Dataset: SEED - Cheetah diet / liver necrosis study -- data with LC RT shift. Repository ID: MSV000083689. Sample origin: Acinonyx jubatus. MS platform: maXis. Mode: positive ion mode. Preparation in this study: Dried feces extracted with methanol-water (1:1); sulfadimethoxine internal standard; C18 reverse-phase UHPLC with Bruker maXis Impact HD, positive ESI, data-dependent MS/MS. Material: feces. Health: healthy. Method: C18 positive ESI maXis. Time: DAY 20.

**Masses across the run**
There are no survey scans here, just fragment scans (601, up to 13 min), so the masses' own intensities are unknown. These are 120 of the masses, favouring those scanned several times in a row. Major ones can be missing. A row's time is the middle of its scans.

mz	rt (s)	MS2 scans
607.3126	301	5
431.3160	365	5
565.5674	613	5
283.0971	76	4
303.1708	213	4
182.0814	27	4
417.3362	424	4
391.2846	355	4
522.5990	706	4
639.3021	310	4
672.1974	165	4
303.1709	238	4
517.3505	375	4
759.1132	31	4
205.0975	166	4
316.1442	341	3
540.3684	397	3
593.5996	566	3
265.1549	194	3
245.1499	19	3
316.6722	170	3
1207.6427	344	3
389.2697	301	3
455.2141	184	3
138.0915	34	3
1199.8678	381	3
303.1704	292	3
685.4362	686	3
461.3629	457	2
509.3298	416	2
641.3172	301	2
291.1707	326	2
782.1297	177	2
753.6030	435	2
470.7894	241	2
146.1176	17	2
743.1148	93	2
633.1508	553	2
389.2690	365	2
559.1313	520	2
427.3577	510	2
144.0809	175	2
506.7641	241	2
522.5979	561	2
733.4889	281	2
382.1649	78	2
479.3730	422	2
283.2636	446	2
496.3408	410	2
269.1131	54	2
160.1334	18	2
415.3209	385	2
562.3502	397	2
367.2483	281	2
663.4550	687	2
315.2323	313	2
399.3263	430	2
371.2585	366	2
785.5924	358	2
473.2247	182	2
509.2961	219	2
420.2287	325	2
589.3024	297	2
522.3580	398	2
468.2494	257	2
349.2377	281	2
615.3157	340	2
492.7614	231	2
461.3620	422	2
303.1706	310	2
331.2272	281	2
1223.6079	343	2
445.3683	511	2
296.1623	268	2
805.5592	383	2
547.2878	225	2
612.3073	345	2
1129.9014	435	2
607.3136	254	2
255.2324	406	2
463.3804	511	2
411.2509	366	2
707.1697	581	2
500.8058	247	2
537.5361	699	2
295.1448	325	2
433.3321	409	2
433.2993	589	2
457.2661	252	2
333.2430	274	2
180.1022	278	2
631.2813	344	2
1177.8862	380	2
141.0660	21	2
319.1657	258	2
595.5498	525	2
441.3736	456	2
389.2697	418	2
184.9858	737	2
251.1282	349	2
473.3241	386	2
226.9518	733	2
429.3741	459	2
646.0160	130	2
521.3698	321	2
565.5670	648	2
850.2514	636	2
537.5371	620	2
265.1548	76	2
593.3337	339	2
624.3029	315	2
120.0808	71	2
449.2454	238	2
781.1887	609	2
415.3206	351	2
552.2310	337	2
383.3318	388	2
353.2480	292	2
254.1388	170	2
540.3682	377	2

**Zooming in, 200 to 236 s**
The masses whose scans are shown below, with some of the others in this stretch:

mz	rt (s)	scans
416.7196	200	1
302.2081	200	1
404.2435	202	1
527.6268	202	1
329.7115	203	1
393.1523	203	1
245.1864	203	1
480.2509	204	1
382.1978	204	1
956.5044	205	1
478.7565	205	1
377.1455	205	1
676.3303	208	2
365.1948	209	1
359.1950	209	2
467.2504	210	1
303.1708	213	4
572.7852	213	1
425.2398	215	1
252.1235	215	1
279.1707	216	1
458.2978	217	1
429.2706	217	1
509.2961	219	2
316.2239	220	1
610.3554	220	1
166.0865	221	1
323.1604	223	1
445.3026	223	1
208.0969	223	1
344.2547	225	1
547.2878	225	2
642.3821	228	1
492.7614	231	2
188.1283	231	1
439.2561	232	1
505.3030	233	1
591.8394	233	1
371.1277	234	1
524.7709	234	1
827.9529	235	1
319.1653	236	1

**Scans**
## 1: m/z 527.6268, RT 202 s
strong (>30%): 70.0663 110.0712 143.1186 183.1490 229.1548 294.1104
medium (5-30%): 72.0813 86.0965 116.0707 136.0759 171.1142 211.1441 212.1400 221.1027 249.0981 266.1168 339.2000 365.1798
Fragments with one fitting formula: 143.1186 C7H15N2O+, 136.0759 C8H10NO+, 116.0707 C5H10NO2+, 110.0712 C5H8N3+, 86.0965 C5H12N+, 72.0813 C4H10N+.

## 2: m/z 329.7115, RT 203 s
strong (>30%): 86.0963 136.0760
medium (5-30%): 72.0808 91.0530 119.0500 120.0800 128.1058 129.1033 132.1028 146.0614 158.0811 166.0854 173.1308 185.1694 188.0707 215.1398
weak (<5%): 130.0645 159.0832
Fragments with one fitting formula: 86.0963 C5H12N+, 72.0808 C4H10N+.

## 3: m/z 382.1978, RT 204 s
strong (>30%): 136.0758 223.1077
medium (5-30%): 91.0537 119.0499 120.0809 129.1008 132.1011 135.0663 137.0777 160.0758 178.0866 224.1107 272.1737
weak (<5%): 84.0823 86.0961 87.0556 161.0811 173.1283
[M+H]+ of C18H27N3O6; a weak lead is Ser-Tyr-Ile, CCC(C)C(NC(=O)C(Cc1ccc(O)cc1)NC(=O)C(N)CO)C(=O)O or something close to it. Confidence 0.51.
Peaks:
  m/z 86.0961 C5H12N+
  m/z 87.0556 C3H7N2O+
  m/z 91.0537 C7H7+
  m/z 119.0499 C8H7O+
  m/z 120.0809 C8H10N+
  m/z 132.1011 C6H14NO2+
  m/z 136.0758 C8H10NO+
  m/z 160.0758 C10H10NO+
  m/z 178.0866 C10H12NO2+
  m/z 223.1077 C11H15N2O3+ loss of C7H13NO3
Chance of each structure for C18H27N3O6 [M+H]+:
  Ser-Tyr-Ile, CCC(C)C(NC(=O)C(Cc1ccc(O)cc1)NC(=O)C(N)CO)C(=O)O (0.17)
  Ser-Tyr-Leu, CC(C)CC(NC(=O)C(Cc1ccc(O)cc1)NC(=O)C(N)CO)C(=O)O (0.13)
  other (0.70)

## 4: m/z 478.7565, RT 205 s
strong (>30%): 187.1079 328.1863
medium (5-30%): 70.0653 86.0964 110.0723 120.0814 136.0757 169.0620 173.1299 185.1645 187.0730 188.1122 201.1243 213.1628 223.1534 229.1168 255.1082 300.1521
Fragments with one fitting formula: 136.0757 C8H10NO+, 120.0814 C8H10N+, 86.0964 C5H12N+, 70.0653 C4H8N+.

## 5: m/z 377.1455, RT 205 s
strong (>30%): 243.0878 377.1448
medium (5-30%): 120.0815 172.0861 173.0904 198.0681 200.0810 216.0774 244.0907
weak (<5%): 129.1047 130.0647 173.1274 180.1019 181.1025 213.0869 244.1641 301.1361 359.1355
C17H20N4O6, seen as [M+H]+; assigned to Riboflavin, Cc1cc2nc3c(=O)[nH]c(=O)nc-3n(CC(O)C(O)C(O)CO)c2cc1C. Confidence 0.91.
Peaks:
  m/z 120.0815 C8H10N+
  m/z 180.1019 C10H14NO2+ loss of C7H7N3O4
  m/z 216.0774 C11H10N3O2+ loss of C6H11NO4
  m/z 243.0878 C12H11N4O2+ (piece *n1c2nc(=O)[nH]c(=O)c-2nc2cc(C)c(C)cc21)
  m/z 359.1355 C17H19N4O5+ loss of H2O
  m/z 377.1448 precursor
Chance of each structure for C17H20N4O6 [M+H]+:
  Riboflavin, Cc1cc2nc3c(=O)[nH]c(=O)nc-3n(CC(O)C(O)C(O)CO)c2cc1C (0.91)
  other (0.09)

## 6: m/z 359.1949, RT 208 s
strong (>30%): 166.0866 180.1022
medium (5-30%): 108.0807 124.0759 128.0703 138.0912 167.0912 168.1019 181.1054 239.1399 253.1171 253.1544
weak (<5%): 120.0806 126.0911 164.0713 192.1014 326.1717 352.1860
Possibly a dimer of the ion at 180.1022. Fragments with one fitting formula: 166.0866 C9H12NO2+, 138.0912 C8H12NO+, 124.0759 C7H10NO+, 108.0807 C7H10N+.

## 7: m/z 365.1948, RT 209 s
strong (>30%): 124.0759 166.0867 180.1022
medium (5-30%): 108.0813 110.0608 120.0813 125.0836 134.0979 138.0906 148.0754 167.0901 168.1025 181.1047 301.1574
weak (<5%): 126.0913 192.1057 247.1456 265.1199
Fragments with one fitting formula: 168.1025 C9H14NO2+, 166.0867 C9H12NO2+, 124.0759 C7H10NO+, 120.0813 C8H10N+, 108.0813 C7H10N+.

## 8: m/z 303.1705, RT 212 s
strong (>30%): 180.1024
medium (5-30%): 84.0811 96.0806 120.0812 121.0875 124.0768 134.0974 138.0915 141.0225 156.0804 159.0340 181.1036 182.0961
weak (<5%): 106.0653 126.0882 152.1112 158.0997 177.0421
Ion formula probably C17H23N2O3+. Confidence 0.53.
Peaks:
  m/z 84.0811 C5H10N+
  m/z 96.0806 C6H10N+
  m/z 106.0653 C7H8N+ loss of C10H15NO3
  m/z 120.0812 C8H10N+ loss of C9H13NO3
  m/z 124.0768 C7H10NO+ loss of C10H13NO2
  m/z 134.0974 C9H12N+ loss of C8H11NO3
  m/z 138.0915 C8H12NO+ loss of C9H11NO2
  m/z 156.0804 C11H10N+ loss of C6H13NO3
  m/z 180.1024 C10H14NO2+ loss of C7H9NO
  m/z 182.0961 C13H12N+ loss of C4H11NO3

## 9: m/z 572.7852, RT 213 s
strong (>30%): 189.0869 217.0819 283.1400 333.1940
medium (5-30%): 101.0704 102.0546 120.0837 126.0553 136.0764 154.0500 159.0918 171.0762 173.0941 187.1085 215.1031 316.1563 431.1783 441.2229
Fragments with one fitting formula: 171.0762 C7H11N2O3+, 159.0918 C10H11N2+, 154.0500 C7H8NO3+, 136.0764 C8H10NO+, 126.0553 C6H8NO2+, 102.0546 C4H8NO2+, 101.0704 C4H9N2O+.

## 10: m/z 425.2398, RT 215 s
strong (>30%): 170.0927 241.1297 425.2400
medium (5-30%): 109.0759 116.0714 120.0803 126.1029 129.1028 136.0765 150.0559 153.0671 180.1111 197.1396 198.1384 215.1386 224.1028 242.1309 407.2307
Ion C20H33N4O6+, likely [M+H]+ of C20H32N4O6; structure open. Confidence 0.92. Class: Peptidomimetics.
Peaks:
  m/z 109.0759 C6H9N2+
  m/z 116.0714 C5H10NO2+
  m/z 120.0803 C8H10N+
  m/z 126.1029 C6H12N3+
  m/z 129.1028 C6H13N2O+
  m/z 136.0765 C8H10NO+
  m/z 150.0559 C8H8NO2+
  m/z 170.0927 C7H12N3O2+
  m/z 197.1396 C9H17N4O+
  m/z 215.1386 C10H19N2O3+
  m/z 224.1028 C10H14N3O3+
  m/z 241.1297 C10H17N4O3+ loss of C10H16O3
  m/z 407.2307 C20H31N4O5+ loss of H2O
  m/z 425.2400 precursor
Chance of each structure for C20H32N4O6 [M+H]+:
  Cn1cncc1CC(NC(=O)CCNC(=O)CCCCCCCCC(=O)O)C(=O)O (in silico) (0.23)
  other (0.77)

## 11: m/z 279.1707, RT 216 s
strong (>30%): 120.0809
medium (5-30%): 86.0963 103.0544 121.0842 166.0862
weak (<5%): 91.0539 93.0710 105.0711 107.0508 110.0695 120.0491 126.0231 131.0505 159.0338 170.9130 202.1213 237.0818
[M+H]+ of C15H22N2O3; a weak lead is H-Phe-Leu-OH, CC(C)CC(NC(=O)C(N)Cc1ccccc1)C(=O)O or something close to it. Confidence 0.54.
Peaks:
  m/z 86.0963 C5H12N+ loss of C10H11NO3
  m/z 103.0544 C8H7+ loss of C7H16N2O3
  m/z 120.0809 C8H10N+ loss of C7H13NO3
  m/z 166.0862 C9H12NO2+ loss of C6H11NO

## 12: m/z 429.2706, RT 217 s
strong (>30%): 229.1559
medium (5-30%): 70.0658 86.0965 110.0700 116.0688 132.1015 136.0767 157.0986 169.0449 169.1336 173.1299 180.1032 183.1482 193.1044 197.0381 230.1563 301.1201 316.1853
Composition C20H37N4O6+; not identified further.

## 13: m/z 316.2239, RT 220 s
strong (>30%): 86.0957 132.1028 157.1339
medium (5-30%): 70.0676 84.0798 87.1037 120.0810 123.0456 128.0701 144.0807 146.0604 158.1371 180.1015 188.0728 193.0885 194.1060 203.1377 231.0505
Ion C15H30N3O4+, likely [M+H]+ of C15H29N3O4; structure open. This scan alone may not settle the call. Confidence 0.87.
Peaks:
  m/z 86.0957 C5H12N+
  m/z 120.0810 C8H10N+
  m/z 128.0701 C6H10NO2+ loss of C9H20N2O2
  m/z 132.1028 C6H14NO2+ loss of C9H16N2O2
  m/z 144.0807 C10H10N+
  m/z 146.0604 C9H8NO+
  m/z 157.1339 C8H17N2O+ loss of C7H13NO3
Chance of each structure for C15H29N3O4 [M+H]+:
  Leu-Ala-Leu, CC(C)CC(N)C(=O)NC(C)C(=O)NC(CC(C)C)C(=O)O (0.11)
  other (0.89)

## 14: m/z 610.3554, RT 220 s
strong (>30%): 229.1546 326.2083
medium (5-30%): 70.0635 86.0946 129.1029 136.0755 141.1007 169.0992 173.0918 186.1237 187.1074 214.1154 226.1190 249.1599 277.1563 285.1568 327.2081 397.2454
Fragments with one fitting formula: 173.0918 C7H13N2O3+, 136.0755 C8H10NO+, 129.1029 C6H13N2O+.

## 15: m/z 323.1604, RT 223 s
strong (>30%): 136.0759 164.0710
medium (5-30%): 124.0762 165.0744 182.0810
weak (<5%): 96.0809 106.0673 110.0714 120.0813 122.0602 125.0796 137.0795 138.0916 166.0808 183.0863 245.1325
Ion formula probably C16H23N2O5+. Confidence 0.51.
Peaks:
  m/z 124.0762 C7H10NO+ loss of C9H13NO4
  m/z 136.0759 C8H10NO+ loss of C8H13NO4
  m/z 164.0710 C9H10NO2+ loss of C7H13NO3
  m/z 182.0810 C9H12NO3+ loss of C7H11NO2

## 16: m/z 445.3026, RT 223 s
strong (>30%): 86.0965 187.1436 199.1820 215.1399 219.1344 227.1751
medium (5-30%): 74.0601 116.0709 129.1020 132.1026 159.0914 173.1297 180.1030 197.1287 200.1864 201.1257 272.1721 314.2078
Ion C21H41N4O6+, likely [M+H]+ of C21H40N4O6; structure open. Confidence 0.97.
Peaks:
  m/z 74.0601 C3H8NO+
  m/z 86.0965 C5H12N+
  m/z 116.0709 C5H10NO2+
  m/z 129.1020 C6H13N2O+
  m/z 132.1026 C6H14NO2+
  m/z 159.0914 C10H11N2+
  m/z 180.1030 C10H14NO2+
  m/z 187.1436 C9H19N2O2+
  m/z 197.1287 C10H17N2O2+
  m/z 201.1257 C12H15N3+•
  m/z 215.1399 C10H19N2O3+
  m/z 219.1344 C9H19N2O4+
  m/z 227.1751 C12H23N2O2+
  m/z 314.2078 C15H28N3O4+ loss of C6H13NO2

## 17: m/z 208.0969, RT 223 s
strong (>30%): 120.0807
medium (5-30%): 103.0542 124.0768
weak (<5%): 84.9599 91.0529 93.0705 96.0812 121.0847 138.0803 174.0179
[M+H]+ of C11H13NO3, probably N-acetylphenylalanine, CC(=O)NC(Cc1ccccc1)C(=O)O. Confidence 0.88. Class: Carboxylic acids and derivatives.
Peaks:
  m/z 103.0542 C8H7+ loss of C3H7NO3
  m/z 120.0807 C8H10N+ phenylalanine immonium
Chance of each structure for C11H13NO3 [M+H]+:
  N-acetylphenylalanine, CC(=O)NC(Cc1ccccc1)C(=O)O (0.88)
  other (0.12)

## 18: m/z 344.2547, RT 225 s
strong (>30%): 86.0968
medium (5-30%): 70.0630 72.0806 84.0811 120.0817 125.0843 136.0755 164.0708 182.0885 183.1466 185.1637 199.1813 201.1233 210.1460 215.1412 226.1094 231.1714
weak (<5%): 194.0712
[M+H]+ of C17H33N3O4; a weak lead is Leu-Leu-Val, CC(C)CC(N)C(=O)NC(CC(C)C)C(=O)NC(C(=O)O)C(C)C or something close to it. Confidence 0.51.
Peaks:
  m/z 72.0806 C4H10N+
  m/z 84.0811 C5H10N+
  m/z 86.0968 C5H12N+
  m/z 120.0817 C8H10N+
  m/z 136.0755 C8H10NO+
  m/z 164.0708 C9H10NO2+
  m/z 199.1813 C11H23N2O+ loss of C6H11NO3
  m/z 201.1233 C9H17N2O3+ loss of C8H17NO
  m/z 210.1460 C7H20N3O4+ loss of C10H14
  m/z 231.1714 C11H23N2O3+ loss of C6H11NO

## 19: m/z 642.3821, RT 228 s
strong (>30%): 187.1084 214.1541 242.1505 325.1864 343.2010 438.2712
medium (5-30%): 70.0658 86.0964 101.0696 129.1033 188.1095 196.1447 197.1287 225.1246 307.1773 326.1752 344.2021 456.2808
Ion C29H52N7O9+, likely [M+H]+ of C29H51N7O9; structure open. This scan alone may not settle the call. Confidence 0.85.
Peaks:
  m/z 70.0658 C4H8N+
  m/z 86.0964 C5H12N+
  m/z 129.1033 C6H13N2O+
  m/z 187.1084 C8H15N2O3+
  m/z 196.1447 C10H18N3O+
  m/z 197.1287 C10H17N2O2+
  m/z 225.1246 C11H17N2O3+
  m/z 242.1505 C11H20N3O3+
  m/z 307.1773 C15H23N4O3+
  m/z 326.1752 C20H24NO3+
  m/z 343.2010 C20H27N2O3+
  m/z 456.2808 C21H38N5O6+ loss of C8H14N2O3

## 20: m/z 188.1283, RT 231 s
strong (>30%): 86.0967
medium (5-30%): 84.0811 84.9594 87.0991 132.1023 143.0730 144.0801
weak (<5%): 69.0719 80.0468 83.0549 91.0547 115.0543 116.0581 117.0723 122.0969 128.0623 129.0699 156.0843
Ion C9H18NO3+, likely [M+H]+ of C9H17NO3; structure open. This scan alone may not settle the call. Confidence 0.81.
Peaks:
  m/z 84.0811 C5H10N+ loss of C4H8O3
  m/z 86.0967 C5H12N+ loss of C4H6O3
  m/z 122.0969 C8H12N+
  m/z 132.1023 C6H14NO2+ loss of C3H4O

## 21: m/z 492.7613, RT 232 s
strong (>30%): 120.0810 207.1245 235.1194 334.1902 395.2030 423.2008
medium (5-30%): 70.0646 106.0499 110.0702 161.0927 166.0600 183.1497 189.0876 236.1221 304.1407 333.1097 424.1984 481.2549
Fragments with one fitting formula: 161.0927 C6H13N2O3+, 120.0810 C8H10N+, 106.0499 C3H8NO3+, 70.0646 C4H8N+.

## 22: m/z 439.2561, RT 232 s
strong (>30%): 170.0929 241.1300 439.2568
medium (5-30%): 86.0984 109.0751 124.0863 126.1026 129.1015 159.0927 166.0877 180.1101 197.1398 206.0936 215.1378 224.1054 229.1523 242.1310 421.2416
Ion C21H35N4O6+, likely [M+H]+ of C21H34N4O6; structure open. Confidence 0.91.
Peaks:
  m/z 109.0751 C6H9N2+
  m/z 124.0863 C6H10N3+
  m/z 126.1026 C6H12N3+
  m/z 129.1015 C6H13N2O+
  m/z 159.0927 C10H11N2+
  m/z 170.0929 C7H12N3O2+
  m/z 197.1398 C9H17N4O+
  m/z 241.1300 C10H17N4O3+ loss of C11H18O3
  m/z 439.2568 precursor

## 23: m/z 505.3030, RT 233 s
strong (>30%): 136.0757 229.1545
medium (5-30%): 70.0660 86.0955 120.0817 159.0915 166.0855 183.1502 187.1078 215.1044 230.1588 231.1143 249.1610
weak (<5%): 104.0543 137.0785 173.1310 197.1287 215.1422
[M+H]+ of C26H40N4O6; a weak lead is CCC(C)C(NC(=O)C1CCCN1C(=O)C(NC(=O)C(N)Cc1ccc(O)cc1)C(C)CC)C(=O)O or something close to it. Confidence 0.52.
Peaks:
  m/z 70.0660 C4H8N+
  m/z 120.0817 C8H10N+
  m/z 136.0757 C8H10NO+
  m/z 159.0915 C10H11N2+
  m/z 183.1502 C10H19N2O+
  m/z 187.1078 C8H15N2O3+
  m/z 197.1287 C10H17N2O2+
  m/z 229.1545 C11H21N2O3+
  m/z 249.1610 C14H21N2O2+

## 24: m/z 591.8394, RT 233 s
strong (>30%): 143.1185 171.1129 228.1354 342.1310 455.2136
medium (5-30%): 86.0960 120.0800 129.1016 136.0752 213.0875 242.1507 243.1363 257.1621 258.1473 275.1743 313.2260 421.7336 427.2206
Fragments with one fitting formula: 171.1129 C8H15N2O2+, 143.1185 C7H15N2O+, 86.0960 C5H12N+.

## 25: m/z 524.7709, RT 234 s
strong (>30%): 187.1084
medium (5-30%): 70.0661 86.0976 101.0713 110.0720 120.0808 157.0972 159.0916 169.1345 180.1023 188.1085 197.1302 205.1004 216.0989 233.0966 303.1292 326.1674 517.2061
Fragments with one fitting formula: 159.0916 C10H11N2+, 157.0972 C7H13N2O2+, 120.0808 C8H10N+, 101.0713 C4H9N2O+.

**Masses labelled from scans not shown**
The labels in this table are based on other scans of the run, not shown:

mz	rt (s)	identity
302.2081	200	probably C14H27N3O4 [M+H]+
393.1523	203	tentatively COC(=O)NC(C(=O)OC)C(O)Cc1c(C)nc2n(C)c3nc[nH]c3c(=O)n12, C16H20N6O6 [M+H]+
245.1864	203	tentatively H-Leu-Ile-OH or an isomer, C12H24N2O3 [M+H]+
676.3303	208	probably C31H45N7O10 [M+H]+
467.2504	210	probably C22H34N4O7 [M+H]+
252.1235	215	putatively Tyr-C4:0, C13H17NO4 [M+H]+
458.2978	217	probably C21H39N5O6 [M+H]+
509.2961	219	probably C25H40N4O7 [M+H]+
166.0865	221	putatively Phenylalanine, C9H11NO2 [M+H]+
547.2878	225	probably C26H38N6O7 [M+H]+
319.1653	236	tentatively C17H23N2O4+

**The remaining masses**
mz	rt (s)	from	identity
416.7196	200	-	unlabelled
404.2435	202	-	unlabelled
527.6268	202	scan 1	unlabelled
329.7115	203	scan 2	unlabelled
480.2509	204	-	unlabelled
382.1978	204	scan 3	tentatively Ser-Tyr-Ile or an isomer, C18H27N3O6 [M+H]+
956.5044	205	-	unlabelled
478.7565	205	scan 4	unlabelled
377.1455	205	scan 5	Riboflavin, C17H20N4O6 [M+H]+
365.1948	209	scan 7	unlabelled
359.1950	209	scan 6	unlabelled
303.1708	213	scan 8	tentatively C17H23N2O3+
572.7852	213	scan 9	unlabelled
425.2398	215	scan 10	probably C20H32N4O6 [M+H]+
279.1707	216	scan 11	tentatively H-Phe-Leu-OH or an isomer, C15H22N2O3 [M+H]+
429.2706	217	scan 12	probably C20H37N4O6+
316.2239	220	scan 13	probably C15H29N3O4 [M+H]+
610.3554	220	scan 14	unlabelled
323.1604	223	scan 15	tentatively C16H23N2O5+
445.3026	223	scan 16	probably C21H40N4O6 [M+H]+
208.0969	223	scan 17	likely N-acetylphenylalanine, C11H13NO3 [M+H]+
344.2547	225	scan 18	tentatively Leu-Leu-Val or an isomer, C17H33N3O4 [M+H]+
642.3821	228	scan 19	probably C29H51N7O9 [M+H]+
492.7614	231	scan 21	unlabelled
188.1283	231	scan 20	probably C9H17NO3 [M+H]+
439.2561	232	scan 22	probably C21H34N4O6 [M+H]+
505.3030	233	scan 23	tentatively CCC(C)C(NC(=O)C1CCCN1C(=O)C(NC(=O)C(N)Cc1ccc(O)cc1)C(C)CC)C(=O)O or an isomer, C26H40N4O6 [M+H]+
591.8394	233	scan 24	unlabelled
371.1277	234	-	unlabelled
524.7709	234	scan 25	unlabelled
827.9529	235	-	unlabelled